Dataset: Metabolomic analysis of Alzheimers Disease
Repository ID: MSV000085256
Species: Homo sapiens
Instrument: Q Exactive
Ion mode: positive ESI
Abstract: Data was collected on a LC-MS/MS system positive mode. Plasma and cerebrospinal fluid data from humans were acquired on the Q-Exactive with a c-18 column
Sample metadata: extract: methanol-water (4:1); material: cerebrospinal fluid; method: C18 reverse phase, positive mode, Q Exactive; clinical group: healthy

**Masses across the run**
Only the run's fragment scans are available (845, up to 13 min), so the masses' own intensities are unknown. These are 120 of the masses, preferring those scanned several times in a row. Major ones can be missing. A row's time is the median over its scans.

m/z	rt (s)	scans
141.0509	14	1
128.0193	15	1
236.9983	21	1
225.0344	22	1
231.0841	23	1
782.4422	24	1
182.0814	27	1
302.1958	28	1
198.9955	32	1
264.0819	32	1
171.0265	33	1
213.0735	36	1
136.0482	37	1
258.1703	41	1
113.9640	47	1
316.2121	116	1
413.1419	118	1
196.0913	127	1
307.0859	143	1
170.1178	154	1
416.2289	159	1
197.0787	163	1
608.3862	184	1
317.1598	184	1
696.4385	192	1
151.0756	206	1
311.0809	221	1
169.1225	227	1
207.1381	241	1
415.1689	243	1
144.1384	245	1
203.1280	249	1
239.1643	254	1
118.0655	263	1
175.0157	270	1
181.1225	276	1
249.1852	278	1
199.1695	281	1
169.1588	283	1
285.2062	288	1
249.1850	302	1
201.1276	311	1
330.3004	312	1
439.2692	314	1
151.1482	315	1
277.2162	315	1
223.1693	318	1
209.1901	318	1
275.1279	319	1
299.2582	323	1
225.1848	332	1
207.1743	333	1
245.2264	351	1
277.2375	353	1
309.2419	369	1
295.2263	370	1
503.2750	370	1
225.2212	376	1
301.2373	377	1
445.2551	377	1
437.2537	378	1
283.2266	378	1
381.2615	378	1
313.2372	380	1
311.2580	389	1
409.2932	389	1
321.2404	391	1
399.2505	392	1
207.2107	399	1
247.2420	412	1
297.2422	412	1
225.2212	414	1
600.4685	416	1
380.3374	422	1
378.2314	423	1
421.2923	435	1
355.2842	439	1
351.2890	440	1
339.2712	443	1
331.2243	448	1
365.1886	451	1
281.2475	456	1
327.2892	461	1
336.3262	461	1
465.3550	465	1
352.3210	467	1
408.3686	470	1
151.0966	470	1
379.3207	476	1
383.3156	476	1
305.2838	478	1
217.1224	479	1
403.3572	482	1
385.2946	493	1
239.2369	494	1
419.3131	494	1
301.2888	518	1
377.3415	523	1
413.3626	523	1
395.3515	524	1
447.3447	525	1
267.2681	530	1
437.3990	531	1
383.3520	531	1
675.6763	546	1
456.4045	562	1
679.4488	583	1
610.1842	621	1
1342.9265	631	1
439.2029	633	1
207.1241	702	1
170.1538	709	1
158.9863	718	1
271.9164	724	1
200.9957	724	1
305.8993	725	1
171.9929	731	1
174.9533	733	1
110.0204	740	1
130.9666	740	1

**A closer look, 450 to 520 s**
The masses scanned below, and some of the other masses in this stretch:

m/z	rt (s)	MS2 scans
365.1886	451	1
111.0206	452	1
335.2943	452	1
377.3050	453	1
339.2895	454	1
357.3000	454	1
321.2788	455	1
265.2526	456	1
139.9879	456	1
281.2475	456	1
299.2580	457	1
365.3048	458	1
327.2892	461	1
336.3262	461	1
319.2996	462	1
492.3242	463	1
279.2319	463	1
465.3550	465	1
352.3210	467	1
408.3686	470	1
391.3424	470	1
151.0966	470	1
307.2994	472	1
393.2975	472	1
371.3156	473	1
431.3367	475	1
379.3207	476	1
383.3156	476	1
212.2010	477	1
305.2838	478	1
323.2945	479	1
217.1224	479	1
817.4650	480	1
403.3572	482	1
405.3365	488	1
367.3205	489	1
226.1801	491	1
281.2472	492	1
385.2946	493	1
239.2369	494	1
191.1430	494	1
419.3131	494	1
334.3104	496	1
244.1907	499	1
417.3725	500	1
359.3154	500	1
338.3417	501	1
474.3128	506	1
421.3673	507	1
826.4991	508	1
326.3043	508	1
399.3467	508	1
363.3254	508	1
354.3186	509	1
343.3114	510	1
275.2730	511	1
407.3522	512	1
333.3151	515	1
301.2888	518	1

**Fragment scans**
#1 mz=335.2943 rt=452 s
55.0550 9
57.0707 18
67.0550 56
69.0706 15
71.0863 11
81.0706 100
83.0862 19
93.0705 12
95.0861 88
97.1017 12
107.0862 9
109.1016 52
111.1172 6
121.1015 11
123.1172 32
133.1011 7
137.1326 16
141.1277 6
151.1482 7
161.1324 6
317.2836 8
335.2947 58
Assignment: Ion formula C22H39O2+; adduct and structure open. Class: Fatty Acyls.
Annotated peaks: 55.0550 C4H7+ | 57.0707 C4H9+ | 67.0550 C5H7+ | 69.0706 C5H9+ | 71.0863 C5H11+ | 81.0706 C6H9+ | 83.0862 C6H11+ | 93.0705 C7H9+ | 95.0861 C7H11+ | 97.1017 C7H13+ | 107.0862 C8H11+ | 109.1016 C8H13+ | 111.1172 C8H15+ | 133.1011 C10H13+ | 137.1326 C10H17+ | 141.1277 C9H17O+ | 151.1482 C11H19+ | 161.1324 C12H17+ | 335.2947 precursor

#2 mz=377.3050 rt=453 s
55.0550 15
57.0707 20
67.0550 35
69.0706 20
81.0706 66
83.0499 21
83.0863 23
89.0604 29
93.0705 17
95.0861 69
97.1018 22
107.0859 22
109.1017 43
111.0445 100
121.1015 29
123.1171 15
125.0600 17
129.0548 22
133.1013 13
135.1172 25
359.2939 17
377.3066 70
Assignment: Ion formula C24H41O3+; adduct and structure open.
Annotated peaks: 55.0550 C4H7+ | 57.0707 C4H9+ | 67.0550 C5H7+ | 69.0706 C5H9+ | 81.0706 C6H9+ | 83.0499 C5H7O+ | 83.0863 C6H11+ | 93.0705 C7H9+ | 95.0861 C7H11+ | 97.1018 C7H13+ | 107.0859 C8H11+ | 109.1017 C8H13+ | 111.0445 C6H7O2+ | 125.0600 C7H9O2+ | 129.0548 C6H9O3+ | 133.1013 C10H13+ | 135.1172 C10H15+ | 377.3066 precursor

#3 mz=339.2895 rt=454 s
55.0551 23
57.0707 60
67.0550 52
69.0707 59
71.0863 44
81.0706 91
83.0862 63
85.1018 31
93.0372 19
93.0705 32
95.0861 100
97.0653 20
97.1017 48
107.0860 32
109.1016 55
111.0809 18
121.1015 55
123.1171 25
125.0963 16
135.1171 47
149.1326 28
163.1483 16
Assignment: Ion C21H39O3+, likely [M+H-H2O]+ of C21H40O4; structure open.
Annotated peaks: 55.0551 C4H7+ | 57.0707 C4H9+ | 67.0550 C5H7+ | 69.0707 C5H9+ | 71.0863 C5H11+ | 81.0706 C6H9+ | 83.0862 C6H11+ | 85.1018 C6H13+ | 93.0705 C7H9+ | 95.0861 C7H11+ | 97.0653 C6H9O+ | 97.1017 C7H13+ | 107.0860 C8H11+ | 109.1016 C8H13+ | 111.0809 C7H11O+ | 125.0963 C8H13O+ | 135.1171 C10H15+ | 149.1326 C11H17+ | 163.1483 C12H19+

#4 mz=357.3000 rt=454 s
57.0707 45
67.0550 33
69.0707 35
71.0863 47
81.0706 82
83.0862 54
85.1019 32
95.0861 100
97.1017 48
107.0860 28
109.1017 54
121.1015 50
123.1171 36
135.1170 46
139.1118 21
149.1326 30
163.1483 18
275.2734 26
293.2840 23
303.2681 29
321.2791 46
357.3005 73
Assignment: Comes out with scan 3, and together they fit one molecule, C21H40O4, as [M+H-H2O]+ there and [M+H]+ here. [M+H]+ of MG 18:1, C21H40O4.
Annotated peaks: 57.0707 C4H9+ | 67.0550 C5H7+ | 69.0707 C5H9+ | 71.0863 C5H11+ | 81.0706 C6H9+ | 83.0862 C6H11+ | 85.1019 C6H13+ | 95.0861 C7H11+ | 97.1017 C7H13+ | 107.0860 C8H11+ | 109.1017 C8H13+ | 135.1170 C10H15+ | 139.1118 C9H15O+ | 149.1326 C11H17+ | 163.1483 C12H19+ | 357.3005 precursor

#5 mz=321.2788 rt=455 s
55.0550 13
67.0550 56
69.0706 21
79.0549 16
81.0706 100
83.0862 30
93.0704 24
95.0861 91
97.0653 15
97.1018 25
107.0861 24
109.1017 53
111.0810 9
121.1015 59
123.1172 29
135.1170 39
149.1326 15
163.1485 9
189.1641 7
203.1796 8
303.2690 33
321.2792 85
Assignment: Comes out with scan 4, and together they fit one molecule, C21H40O4, as [M+H]+ there and [M+H-2H2O]+ here. So this ion is probably C21H37O2+.
Annotated peaks: 55.0550 C4H7+ | 67.0550 C5H7+ | 69.0706 C5H9+ | 79.0549 C6H7+ | 81.0706 C6H9+ | 83.0862 C6H11+ | 93.0704 C7H9+ | 95.0861 C7H11+ | 97.0653 C6H9O+ | 97.1018 C7H13+ | 107.0861 C8H11+ | 109.1017 C8H13+ | 111.0810 C7H11O+ | 135.1170 C10H15+ | 149.1326 C11H17+ | 163.1485 C12H19+ | 189.1641 C14H21+ | 203.1796 C15H23+ | 303.2690 C21H35O+ (H2O lost) | 321.2792 precursor

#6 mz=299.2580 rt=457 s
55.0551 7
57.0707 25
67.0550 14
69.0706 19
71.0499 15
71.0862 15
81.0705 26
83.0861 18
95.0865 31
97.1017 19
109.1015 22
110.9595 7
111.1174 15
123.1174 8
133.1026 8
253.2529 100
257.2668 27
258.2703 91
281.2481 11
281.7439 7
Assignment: Ion formula C18H35O3+; adduct and structure open.
Ranked candidates: FA 18:1+1O, CCCCCCCCC1OC1CCCCCCCC(=O)O as [M+H]+: 0.11 | 6,7-dihydroxyoctadecanoic acid, CCCCCCCCCCCC(O)C(O)CCCCC(=O)O as [M+H-H2O]+: 0.04 | 2,12-dihydroxyoctadecanoic acid, CCCCCCC(O)CCCCCCCCCC(O)C(=O)O as [M+H-H2O]+: 0.04 | something else: 0.81
Annotated peaks: 55.0551 C4H7+ | 57.0707 C4H9+ | 67.0550 C5H7+ | 69.0706 C5H9+ | 71.0499 C4H7O+ | 71.0862 C5H11+ | 81.0705 C6H9+ | 83.0861 C6H11+ | 95.0865 C7H11+ | 97.1017 C7H13+ | 109.1015 C8H13+ | 111.1174 C8H15+ | 133.1026 C10H13+ | 253.2529 C17H33O+ (CH2O2 lost) | 281.2481 C18H33O2+ (H2O lost)

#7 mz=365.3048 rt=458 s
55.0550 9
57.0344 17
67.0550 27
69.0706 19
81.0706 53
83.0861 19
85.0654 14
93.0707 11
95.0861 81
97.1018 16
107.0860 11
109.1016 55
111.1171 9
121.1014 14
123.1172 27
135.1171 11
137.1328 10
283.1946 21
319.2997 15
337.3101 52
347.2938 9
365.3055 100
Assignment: Ion formula C23H41O3+; adduct and structure open.
Annotated peaks: 55.0550 C4H7+ | 57.0344 C3H5O+ | 67.0550 C5H7+ | 69.0706 C5H9+ | 81.0706 C6H9+ | 83.0861 C6H11+ | 85.0654 C5H9O+ | 93.0707 C7H9+ | 95.0861 C7H11+ | 97.1018 C7H13+ | 107.0860 C8H11+ | 109.1016 C8H13+ | 111.1171 C8H15+ | 135.1171 C10H15+ | 137.1328 C10H17+ | 365.3055 precursor

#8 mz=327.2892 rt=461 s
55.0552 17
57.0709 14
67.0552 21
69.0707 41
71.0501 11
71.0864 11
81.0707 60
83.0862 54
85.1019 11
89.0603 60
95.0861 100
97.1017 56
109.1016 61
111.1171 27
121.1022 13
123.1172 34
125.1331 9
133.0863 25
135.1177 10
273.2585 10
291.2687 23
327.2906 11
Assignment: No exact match. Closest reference: MG 18:1 ([M+H-H2O]+ 339.2894), shifted by -12.0000 (-C). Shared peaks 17, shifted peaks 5. Ion formula C20H39O3+. The link is tentative.
Annotated peaks: 55.0552 C4H7+ | 57.0709 C4H9+ | 67.0552 C5H7+ | 69.0707 C5H9+ | 71.0501 C4H7O+ | 71.0864 C5H11+ | 81.0707 C6H9+ | 83.0862 C6H11+ | 85.1019 C6H13+ | 95.0861 C7H11+ | 97.1017 C7H13+ | 109.1016 C8H13+ | 111.1171 C8H15+ | 125.1331 C9H17+ | 135.1177 C10H15+ | 327.2906 precursor

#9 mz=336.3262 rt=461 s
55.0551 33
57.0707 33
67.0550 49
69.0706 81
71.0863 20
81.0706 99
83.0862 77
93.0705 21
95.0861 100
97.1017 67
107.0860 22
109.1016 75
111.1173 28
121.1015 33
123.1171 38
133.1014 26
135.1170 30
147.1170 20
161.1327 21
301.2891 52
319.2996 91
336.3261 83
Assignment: A weak lead: FA 22:2 amide, C22H41NO, [M+H]+.
Annotated peaks: 55.0551 C4H7+ | 57.0707 C4H9+ | 67.0550 C5H7+ | 69.0706 C5H9+ | 71.0863 C5H11+ | 81.0706 C6H9+ | 83.0862 C6H11+ | 93.0705 C7H9+ | 95.0861 C7H11+ | 97.1017 C7H13+ | 107.0860 C8H11+ | 109.1016 C8H13+ | 111.1173 C8H15+ | 133.1014 C10H13+ | 135.1170 C10H15+ | 147.1170 C11H15+ | 161.1327 C12H17+ | 336.3261 precursor

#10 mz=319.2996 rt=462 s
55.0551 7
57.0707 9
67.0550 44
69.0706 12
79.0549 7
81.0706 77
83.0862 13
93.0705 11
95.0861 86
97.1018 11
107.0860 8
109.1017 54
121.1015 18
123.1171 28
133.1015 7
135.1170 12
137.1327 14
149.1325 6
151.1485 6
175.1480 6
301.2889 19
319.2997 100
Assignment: Elutes with scan 9, and together they fit one molecule, C22H41NO, as [M+H]+ there and [M+H-NH3]+ here. So this ion is probably C22H39O+.
Annotated peaks: 55.0551 C4H7+ | 57.0707 C4H9+ | 67.0550 C5H7+ | 69.0706 C5H9+ | 79.0549 C6H7+ | 81.0706 C6H9+ | 83.0862 C6H11+ | 93.0705 C7H9+ | 95.0861 C7H11+ | 97.1018 C7H13+ | 107.0860 C8H11+ | 109.1017 C8H13+ | 133.1015 C10H13+ | 135.1170 C10H15+ | 137.1327 C10H17+ | 149.1325 C11H17+ | 151.1485 C11H19+ | 175.1480 C13H19+ | 319.2997 precursor

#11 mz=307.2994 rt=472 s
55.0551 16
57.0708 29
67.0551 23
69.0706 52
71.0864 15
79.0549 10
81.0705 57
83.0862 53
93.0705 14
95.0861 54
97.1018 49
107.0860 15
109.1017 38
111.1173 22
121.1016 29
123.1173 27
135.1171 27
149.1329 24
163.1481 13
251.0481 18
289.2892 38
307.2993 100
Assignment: Ion formula C21H39O+; adduct and structure open.
Annotated peaks: 55.0551 C4H7+ | 57.0708 C4H9+ | 67.0551 C5H7+ | 69.0706 C5H9+ | 71.0864 C5H11+ | 79.0549 C6H7+ | 81.0705 C6H9+ | 83.0862 C6H11+ | 93.0705 C7H9+ | 95.0861 C7H11+ | 97.1018 C7H13+ | 107.0860 C8H11+ | 109.1017 C8H13+ | 111.1173 C8H15+ | 135.1171 C10H15+ | 149.1329 C11H17+ | 163.1481 C12H19+ | 289.2892 C21H37+ (H2O lost) | 307.2993 precursor

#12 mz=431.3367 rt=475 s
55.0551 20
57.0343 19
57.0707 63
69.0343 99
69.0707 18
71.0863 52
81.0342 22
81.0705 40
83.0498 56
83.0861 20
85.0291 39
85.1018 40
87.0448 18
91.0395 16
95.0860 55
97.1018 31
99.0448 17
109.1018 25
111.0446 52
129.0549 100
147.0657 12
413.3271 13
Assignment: Ion formula C24H47O6+; adduct and structure open.
Ranked candidates: Sorbitan stearate, CCCCCCCCCCCCCCCCCC(=O)OCC(O)C1OCC(O)C1O as [M+H]+: 0.28 | CCCCCCCCCCCCCCCCCC(=O)OC(CO)C(O)C(O)C(O)CO as [M+H-H2O]+: 0.19 | [(2S,3R,4R,5R)-2,3,4,5,6-pentahydroxyhexyl] octadecanoate, CCCCCCCCCCCCCCCCCC(=O)OCC(O)C(O)C(O)C(O)CO as [M+H-H2O]+: 0.16 | CCCCCCCCCCCCCCCCCC(=O)OC(CO)C1OCC(O)C1O as [M+H]+: 0.06 | CCCCCCCCCCCCCCCCCC(=O)OC1COC(C(O)CO)C1O as [M+H]+: 0.04 | something else: 0.27
Annotated peaks: 55.0551 C4H7+ | 57.0343 C3H5O+ | 57.0707 C4H9+ | 69.0343 C4H5O+ | 69.0707 C5H9+ | 71.0863 C5H11+ | 81.0342 C5H5O+ | 81.0705 C6H9+ | 83.0498 C5H7O+ | 83.0861 C6H11+ | 85.0291 C4H5O2+ | 85.1018 C6H13+ | 87.0448 C4H7O2+ | 91.0395 C3H7O3+ | 95.0860 C7H11+ | 97.1018 C7H13+ | 99.0448 C5H7O2+ | 109.1018 C8H13+ | 111.0446 C6H7O2+ | 129.0549 C6H9O3+ | 147.0657 C6H11O4+ | 413.3271 C24H45O5+ (H2O lost)

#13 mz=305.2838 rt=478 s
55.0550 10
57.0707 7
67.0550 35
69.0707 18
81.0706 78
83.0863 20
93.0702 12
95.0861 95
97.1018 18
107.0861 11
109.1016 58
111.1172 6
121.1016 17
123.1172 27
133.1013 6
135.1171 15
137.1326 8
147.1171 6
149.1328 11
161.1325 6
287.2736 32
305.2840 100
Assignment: Ion formula C21H37O+; adduct and structure open.
Annotated peaks: 55.0550 C4H7+ | 57.0707 C4H9+ | 67.0550 C5H7+ | 69.0707 C5H9+ | 81.0706 C6H9+ | 83.0863 C6H11+ | 93.0702 C7H9+ | 95.0861 C7H11+ | 97.1018 C7H13+ | 107.0861 C8H11+ | 109.1016 C8H13+ | 111.1172 C8H15+ | 133.1013 C10H13+ | 135.1171 C10H15+ | 137.1326 C10H17+ | 147.1171 C11H15+ | 149.1328 C11H17+ | 161.1325 C12H17+ | 287.2736 C21H35+ (H2O lost) | 305.2840 precursor

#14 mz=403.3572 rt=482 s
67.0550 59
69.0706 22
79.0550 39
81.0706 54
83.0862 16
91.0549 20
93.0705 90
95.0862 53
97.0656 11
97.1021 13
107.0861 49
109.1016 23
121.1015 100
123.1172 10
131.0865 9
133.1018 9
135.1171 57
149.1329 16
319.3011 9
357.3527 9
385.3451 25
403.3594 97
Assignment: Ion formula C27H47O2+; adduct and structure open.
Annotated peaks: 67.0550 C5H7+ | 69.0706 C5H9+ | 79.0550 C6H7+ | 81.0706 C6H9+ | 83.0862 C6H11+ | 91.0549 C7H7+ | 93.0705 C7H9+ | 95.0862 C7H11+ | 97.0656 C6H9O+ | 97.1021 C7H13+ | 107.0861 C8H11+ | 109.1016 C8H13+ | 131.0865 C10H11+ | 133.1018 C10H13+ | 135.1171 C10H15+ | 149.1329 C11H17+ | 319.3011 C22H39O+ (C5H8O lost) | 357.3527 C26H45+ (CH2O2 lost) | 403.3594 precursor

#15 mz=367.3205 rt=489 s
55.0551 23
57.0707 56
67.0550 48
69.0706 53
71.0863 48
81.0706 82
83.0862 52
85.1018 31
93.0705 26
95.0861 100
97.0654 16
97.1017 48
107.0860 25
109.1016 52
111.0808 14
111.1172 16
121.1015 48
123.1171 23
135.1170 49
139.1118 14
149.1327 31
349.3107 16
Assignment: [M+H-H2O]+ of MG 20:1, C23H44O4.
Annotated peaks: 55.0551 C4H7+ | 57.0707 C4H9+ | 67.0550 C5H7+ | 69.0706 C5H9+ | 71.0863 C5H11+ | 81.0706 C6H9+ | 83.0862 C6H11+ | 85.1018 C6H13+ | 93.0705 C7H9+ | 95.0861 C7H11+ | 97.0654 C6H9O+ | 97.1017 C7H13+ | 107.0860 C8H11+ | 109.1016 C8H13+ | 111.0808 C7H11O+ | 111.1172 C8H15+ | 135.1170 C10H15+ | 139.1118 C9H15O+ | 149.1327 C11H17+ | 349.3107 C23H41O2+ (H2O lost)

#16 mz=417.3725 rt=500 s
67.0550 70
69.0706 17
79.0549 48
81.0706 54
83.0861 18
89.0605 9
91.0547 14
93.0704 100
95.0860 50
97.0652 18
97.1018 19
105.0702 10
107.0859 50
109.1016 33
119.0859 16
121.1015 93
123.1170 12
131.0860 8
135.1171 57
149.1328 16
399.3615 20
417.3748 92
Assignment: Ion formula C28H49O2+; adduct and structure open.
Annotated peaks: 67.0550 C5H7+ | 69.0706 C5H9+ | 79.0549 C6H7+ | 81.0706 C6H9+ | 83.0861 C6H11+ | 91.0547 C7H7+ | 93.0704 C7H9+ | 95.0860 C7H11+ | 97.0652 C6H9O+ | 97.1018 C7H13+ | 105.0702 C8H9+ | 107.0859 C8H11+ | 109.1016 C8H13+ | 119.0859 C9H11+ | 131.0860 C10H11+ | 135.1171 C10H15+ | 149.1328 C11H17+ | 417.3748 precursor

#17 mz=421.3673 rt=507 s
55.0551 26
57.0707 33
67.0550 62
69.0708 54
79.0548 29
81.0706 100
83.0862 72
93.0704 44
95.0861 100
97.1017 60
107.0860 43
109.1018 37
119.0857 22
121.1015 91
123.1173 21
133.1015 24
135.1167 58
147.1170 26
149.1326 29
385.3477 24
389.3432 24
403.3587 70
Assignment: Ion formula C27H49O3+; adduct and structure open.
Annotated peaks: 55.0551 C4H7+ | 57.0707 C4H9+ | 67.0550 C5H7+ | 69.0708 C5H9+ | 79.0548 C6H7+ | 81.0706 C6H9+ | 83.0862 C6H11+ | 93.0704 C7H9+ | 95.0861 C7H11+ | 97.1017 C7H13+ | 107.0860 C8H11+ | 109.1018 C8H13+ | 119.0857 C9H11+ | 133.1015 C10H13+ | 135.1167 C10H15+ | 147.1170 C11H15+ | 149.1326 C11H17+ | 385.3477 C27H45O+ (2 H2O lost) | 389.3432 C26H45O2+ (CH4O lost) | 403.3587 C27H47O2+ (H2O lost)

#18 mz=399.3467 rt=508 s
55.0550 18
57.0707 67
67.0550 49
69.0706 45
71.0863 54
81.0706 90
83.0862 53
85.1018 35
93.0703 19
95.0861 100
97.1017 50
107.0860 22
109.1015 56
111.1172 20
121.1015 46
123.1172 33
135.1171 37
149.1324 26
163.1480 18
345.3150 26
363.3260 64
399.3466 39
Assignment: [M+H]+ of C24H46O4; a weak lead is Tetracosanedioic acid, O=C(O)CCCCCCCCCCCCCCCCCCCCCCC(=O)O or something close to it. Class: Fatty Acyls.
Annotated peaks: 55.0550 C4H7+ | 57.0707 C4H9+ | 67.0550 C5H7+ | 69.0706 C5H9+ | 71.0863 C5H11+ | 81.0706 C6H9+ | 83.0862 C6H11+ | 85.1018 C6H13+ | 93.0703 C7H9+ | 95.0861 C7H11+ | 97.1017 C7H13+ | 107.0860 C8H11+ | 109.1015 C8H13+ | 111.1172 C8H15+ | 135.1171 C10H15+ | 149.1324 C11H17+ | 163.1480 C12H19+ | 399.3466 precursor

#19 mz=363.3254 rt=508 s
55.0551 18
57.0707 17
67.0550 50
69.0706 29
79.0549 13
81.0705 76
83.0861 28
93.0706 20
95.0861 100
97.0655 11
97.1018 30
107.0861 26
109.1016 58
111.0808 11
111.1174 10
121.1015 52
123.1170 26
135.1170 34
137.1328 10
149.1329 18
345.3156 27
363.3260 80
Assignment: Comes out with scan 18, and the two masses fit one molecule, C24H46O4, as [M+H]+ there and [M+H-2H2O]+ here. That would make the ion C24H43O2+.
Annotated peaks: 55.0551 C4H7+ | 57.0707 C4H9+ | 67.0550 C5H7+ | 69.0706 C5H9+ | 79.0549 C6H7+ | 81.0705 C6H9+ | 83.0861 C6H11+ | 93.0706 C7H9+ | 95.0861 C7H11+ | 97.0655 C6H9O+ | 97.1018 C7H13+ | 107.0861 C8H11+ | 109.1016 C8H13+ | 111.0808 C7H11O+ | 111.1174 C8H15+ | 135.1170 C10H15+ | 137.1328 C10H17+ | 149.1329 C11H17+ | 345.3156 C24H41O+ (H2O lost) | 363.3260 precursor

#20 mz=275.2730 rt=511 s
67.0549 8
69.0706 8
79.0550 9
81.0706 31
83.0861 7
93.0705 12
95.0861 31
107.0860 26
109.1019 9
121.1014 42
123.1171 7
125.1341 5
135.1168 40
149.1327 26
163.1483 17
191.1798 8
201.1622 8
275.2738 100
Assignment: Ion formula C20H35+; adduct and structure open.
Annotated peaks: 67.0549 C5H7+ | 69.0706 C5H9+ | 79.0550 C6H7+ | 81.0706 C6H9+ | 83.0861 C6H11+ | 93.0705 C7H9+ | 95.0861 C7H11+ | 107.0860 C8H11+ | 109.1019 C8H13+ | 135.1168 C10H15+ | 149.1327 C11H17+ | 163.1483 C12H19+ | 191.1798 C14H23+ (C6H12 lost) | 275.2738 precursor

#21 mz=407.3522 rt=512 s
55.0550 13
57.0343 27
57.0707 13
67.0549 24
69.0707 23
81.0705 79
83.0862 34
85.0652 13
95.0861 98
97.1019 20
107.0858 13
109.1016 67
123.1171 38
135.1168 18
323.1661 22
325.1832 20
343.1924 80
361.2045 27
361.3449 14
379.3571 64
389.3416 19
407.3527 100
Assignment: Ion formula C26H47O3+; adduct and structure open.
Annotated peaks: 55.0550 C4H7+ | 57.0343 C3H5O+ | 57.0707 C4H9+ | 67.0549 C5H7+ | 69.0707 C5H9+ | 81.0705 C6H9+ | 83.0862 C6H11+ | 85.0652 C5H9O+ | 95.0861 C7H11+ | 97.1019 C7H13+ | 107.0858 C8H11+ | 109.1016 C8H13+ | 135.1168 C10H15+ | 407.3527 precursor

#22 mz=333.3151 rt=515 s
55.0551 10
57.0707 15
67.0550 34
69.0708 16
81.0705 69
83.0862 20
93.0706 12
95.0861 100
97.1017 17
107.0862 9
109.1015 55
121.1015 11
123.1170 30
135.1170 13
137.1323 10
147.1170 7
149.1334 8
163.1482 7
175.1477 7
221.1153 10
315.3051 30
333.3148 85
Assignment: Ion formula C23H41O+; adduct and structure open.
Annotated peaks: 55.0551 C4H7+ | 57.0707 C4H9+ | 67.0550 C5H7+ | 69.0708 C5H9+ | 81.0705 C6H9+ | 83.0862 C6H11+ | 93.0706 C7H9+ | 95.0861 C7H11+ | 97.1017 C7H13+ | 107.0862 C8H11+ | 109.1015 C8H13+ | 135.1170 C10H15+ | 137.1323 C10H17+ | 147.1170 C11H15+ | 149.1334 C11H17+ | 163.1482 C12H19+ | 315.3051 C23H39+ (H2O lost) | 333.3148 precursor

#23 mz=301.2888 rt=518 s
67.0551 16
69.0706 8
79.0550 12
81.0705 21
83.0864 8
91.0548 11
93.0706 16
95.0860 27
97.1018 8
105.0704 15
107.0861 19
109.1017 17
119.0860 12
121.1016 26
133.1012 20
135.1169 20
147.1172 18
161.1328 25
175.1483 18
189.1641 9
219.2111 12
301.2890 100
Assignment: Ion formula C22H37+; adduct and structure open.
Annotated peaks: 67.0551 C5H7+ | 69.0706 C5H9+ | 79.0550 C6H7+ | 81.0705 C6H9+ | 83.0864 C6H11+ | 91.0548 C7H7+ | 93.0706 C7H9+ | 95.0860 C7H11+ | 97.1018 C7H13+ | 105.0704 C8H9+ | 107.0861 C8H11+ | 109.1017 C8H13+ | 119.0860 C9H11+ | 133.1012 C10H13+ | 135.1169 C10H15+ | 147.1172 C11H15+ | 161.1328 C12H17+ | 175.1483 C13H19+ | 189.1641 C14H21+ | 219.2111 C16H27+ (C6H10 lost) | 301.2890 precursor

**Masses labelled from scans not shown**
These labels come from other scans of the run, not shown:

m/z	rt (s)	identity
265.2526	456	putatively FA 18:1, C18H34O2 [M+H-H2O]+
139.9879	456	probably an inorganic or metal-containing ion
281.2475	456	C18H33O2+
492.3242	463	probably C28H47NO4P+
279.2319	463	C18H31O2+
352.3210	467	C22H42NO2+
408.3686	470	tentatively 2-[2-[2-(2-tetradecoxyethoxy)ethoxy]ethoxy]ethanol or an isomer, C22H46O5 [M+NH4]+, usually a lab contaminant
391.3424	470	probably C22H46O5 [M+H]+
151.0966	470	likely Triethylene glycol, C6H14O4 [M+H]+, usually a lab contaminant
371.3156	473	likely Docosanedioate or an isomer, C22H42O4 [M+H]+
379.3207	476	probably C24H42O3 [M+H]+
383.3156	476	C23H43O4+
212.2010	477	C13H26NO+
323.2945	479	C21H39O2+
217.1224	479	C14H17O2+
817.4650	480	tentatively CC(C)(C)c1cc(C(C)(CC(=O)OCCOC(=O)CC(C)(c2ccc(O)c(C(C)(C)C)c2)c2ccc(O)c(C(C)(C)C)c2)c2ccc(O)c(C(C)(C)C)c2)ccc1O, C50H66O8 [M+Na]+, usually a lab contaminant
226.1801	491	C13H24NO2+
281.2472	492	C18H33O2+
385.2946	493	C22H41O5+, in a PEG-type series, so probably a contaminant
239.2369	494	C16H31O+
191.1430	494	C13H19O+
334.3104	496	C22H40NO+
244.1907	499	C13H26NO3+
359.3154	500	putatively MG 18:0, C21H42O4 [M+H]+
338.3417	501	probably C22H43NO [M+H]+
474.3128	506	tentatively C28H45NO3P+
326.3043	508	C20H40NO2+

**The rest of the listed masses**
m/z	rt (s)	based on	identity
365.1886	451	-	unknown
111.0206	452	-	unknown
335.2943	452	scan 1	C22H39O2+
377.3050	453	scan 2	C24H41O3+
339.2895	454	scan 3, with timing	probably [M+H-H2O]+ of the molecule that gives 357.3000 (MG 18:1)
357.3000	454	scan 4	MG 18:1, C21H40O4 [M+H]+
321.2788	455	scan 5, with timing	probably [M+H-2H2O]+ of the molecule that gives 357.3000 (MG 18:1)
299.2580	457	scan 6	C18H35O3+
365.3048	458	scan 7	C23H41O3+
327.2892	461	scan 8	C20H39O3+
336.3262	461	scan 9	tentatively FA 22:2 amide, C22H41NO [M+H]+, usually a lab contaminant
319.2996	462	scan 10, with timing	probably [M+H-NH3]+ of the molecule that gives 336.3262 (tentatively FA 22:2 amide), usually a lab contaminant
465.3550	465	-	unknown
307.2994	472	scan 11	C21H39O+
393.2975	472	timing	probably [M+Na]+ of the molecule that gives 371.3156 (likely Docosanedioate or an isomer)
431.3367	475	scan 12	C24H47O6+
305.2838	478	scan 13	C21H37O+
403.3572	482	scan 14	C27H47O2+
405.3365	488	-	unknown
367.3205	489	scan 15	MG 20:1, C23H44O4 [M+H-H2O]+
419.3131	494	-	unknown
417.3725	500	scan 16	C28H49O2+
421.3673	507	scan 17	C27H49O3+
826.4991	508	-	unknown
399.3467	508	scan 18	tentatively Tetracosanedioic acid or an isomer, C24H46O4 [M+H]+
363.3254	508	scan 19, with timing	probably [M+H-2H2O]+ of the molecule that gives 399.3467 (tentatively Tetracosanedioic acid or an isomer)
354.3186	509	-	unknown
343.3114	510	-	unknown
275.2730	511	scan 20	C20H35+
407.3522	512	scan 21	C26H47O3+
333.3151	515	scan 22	C23H41O+
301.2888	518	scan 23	C22H37+

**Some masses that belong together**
- At 454 s, 3 masses probably come from one molecule, MG 18:1 (C21H40O4): 357.3000 [M+H]+, 339.2895 [M+H-H2O]+ and 321.2788 [M+H-2H2O]+.
- At 461 s, 2 masses probably come from one molecule, tentatively FA 22:2 amide (C22H41NO), usually a lab contaminant: 336.3262 [M+H]+ and 319.2996 [M+H-NH3]+.
- At 473 s, 2 masses probably come from one molecule, likely Docosanedioate or an isomer (C22H42O4): 371.3156 [M+H]+ and 393.2975 [M+Na]+.
- At 508 s, 2 masses probably come from one molecule, tentatively Tetracosanedioic acid or an isomer (C24H46O4): 399.3467 [M+H]+ and 363.3254 [M+H-2H2O]+.